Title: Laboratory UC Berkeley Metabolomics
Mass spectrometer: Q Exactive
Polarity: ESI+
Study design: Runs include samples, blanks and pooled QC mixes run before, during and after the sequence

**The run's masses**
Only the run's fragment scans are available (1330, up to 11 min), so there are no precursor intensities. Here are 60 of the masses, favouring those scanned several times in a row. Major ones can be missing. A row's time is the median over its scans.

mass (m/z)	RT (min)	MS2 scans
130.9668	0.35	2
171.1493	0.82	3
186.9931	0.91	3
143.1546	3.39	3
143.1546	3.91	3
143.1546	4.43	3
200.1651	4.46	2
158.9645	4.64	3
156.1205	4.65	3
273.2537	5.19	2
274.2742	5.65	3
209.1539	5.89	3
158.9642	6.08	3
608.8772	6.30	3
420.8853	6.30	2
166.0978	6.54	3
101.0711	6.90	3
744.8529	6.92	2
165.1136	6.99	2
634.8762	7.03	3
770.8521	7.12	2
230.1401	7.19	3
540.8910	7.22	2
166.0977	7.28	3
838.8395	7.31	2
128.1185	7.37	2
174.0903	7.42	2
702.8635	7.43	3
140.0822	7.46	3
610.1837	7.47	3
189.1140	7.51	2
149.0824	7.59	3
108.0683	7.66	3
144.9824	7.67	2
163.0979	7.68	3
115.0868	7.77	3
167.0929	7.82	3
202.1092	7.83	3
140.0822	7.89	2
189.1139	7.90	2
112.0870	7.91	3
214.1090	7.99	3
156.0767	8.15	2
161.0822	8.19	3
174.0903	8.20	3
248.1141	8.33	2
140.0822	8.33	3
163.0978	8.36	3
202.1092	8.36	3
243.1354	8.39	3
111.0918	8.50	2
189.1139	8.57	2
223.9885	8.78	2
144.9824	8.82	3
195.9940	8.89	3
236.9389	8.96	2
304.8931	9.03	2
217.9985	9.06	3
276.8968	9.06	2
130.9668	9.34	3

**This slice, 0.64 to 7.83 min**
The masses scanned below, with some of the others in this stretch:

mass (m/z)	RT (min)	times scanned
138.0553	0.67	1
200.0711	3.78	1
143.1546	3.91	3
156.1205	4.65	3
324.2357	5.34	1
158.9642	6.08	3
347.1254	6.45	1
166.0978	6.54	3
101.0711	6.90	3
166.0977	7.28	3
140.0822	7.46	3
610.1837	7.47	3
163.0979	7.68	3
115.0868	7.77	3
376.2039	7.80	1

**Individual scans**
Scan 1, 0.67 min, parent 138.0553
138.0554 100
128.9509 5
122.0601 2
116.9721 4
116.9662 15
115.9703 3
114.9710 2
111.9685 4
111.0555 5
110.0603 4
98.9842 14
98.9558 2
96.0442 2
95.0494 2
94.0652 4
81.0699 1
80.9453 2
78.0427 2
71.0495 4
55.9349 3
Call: Tentative composition C7H8NO2+.

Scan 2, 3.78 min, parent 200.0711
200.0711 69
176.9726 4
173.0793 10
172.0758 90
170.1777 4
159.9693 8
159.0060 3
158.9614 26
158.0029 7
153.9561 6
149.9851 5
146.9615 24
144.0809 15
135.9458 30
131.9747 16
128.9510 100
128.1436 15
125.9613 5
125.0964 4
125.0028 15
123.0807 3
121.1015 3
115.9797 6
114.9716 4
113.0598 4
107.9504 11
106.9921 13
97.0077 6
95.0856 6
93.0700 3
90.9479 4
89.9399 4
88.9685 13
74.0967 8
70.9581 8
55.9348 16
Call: Tentative composition C12H10NO2+. The call may need more than this one scan. Some main peaks are unassigned, so the spectrum may be mixed.

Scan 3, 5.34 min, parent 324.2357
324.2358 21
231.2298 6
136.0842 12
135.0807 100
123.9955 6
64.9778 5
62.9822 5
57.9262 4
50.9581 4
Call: Fragments with one fitting formula: 135.0807 C9H11O+. Tentative formulas, best first: C19H34NOS+, score 0.10.

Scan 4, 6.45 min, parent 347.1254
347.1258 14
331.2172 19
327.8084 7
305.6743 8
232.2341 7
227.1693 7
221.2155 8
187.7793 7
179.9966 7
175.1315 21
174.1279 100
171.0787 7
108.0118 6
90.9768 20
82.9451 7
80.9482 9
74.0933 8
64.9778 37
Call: Composition C20H20NaO4+; not identified further. This ion alone may not settle the call. Some main peaks are unassigned, so the spectrum may be mixed.

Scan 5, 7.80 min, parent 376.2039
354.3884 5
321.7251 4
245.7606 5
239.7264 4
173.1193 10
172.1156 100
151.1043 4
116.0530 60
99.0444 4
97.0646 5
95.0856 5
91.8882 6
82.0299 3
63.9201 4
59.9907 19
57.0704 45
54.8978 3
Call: Fragments with one fitting formula: 95.0856 C7H11+, 57.0704 C4H9+.

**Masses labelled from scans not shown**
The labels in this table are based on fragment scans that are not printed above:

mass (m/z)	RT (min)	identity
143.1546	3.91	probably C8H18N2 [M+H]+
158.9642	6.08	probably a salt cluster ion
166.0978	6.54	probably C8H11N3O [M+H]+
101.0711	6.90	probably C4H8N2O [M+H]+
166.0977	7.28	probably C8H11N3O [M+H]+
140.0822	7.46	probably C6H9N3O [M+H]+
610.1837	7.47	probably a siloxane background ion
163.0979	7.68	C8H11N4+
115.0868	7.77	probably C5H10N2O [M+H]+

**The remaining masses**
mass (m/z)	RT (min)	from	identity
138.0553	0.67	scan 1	tentatively C7H8NO2+
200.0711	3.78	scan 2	tentatively C12H10NO2+ (the spectrum may be mixed)
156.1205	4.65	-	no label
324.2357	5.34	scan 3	no label
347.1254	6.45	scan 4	probably C20H20NaO4+ (the spectrum may be mixed)
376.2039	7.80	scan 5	no label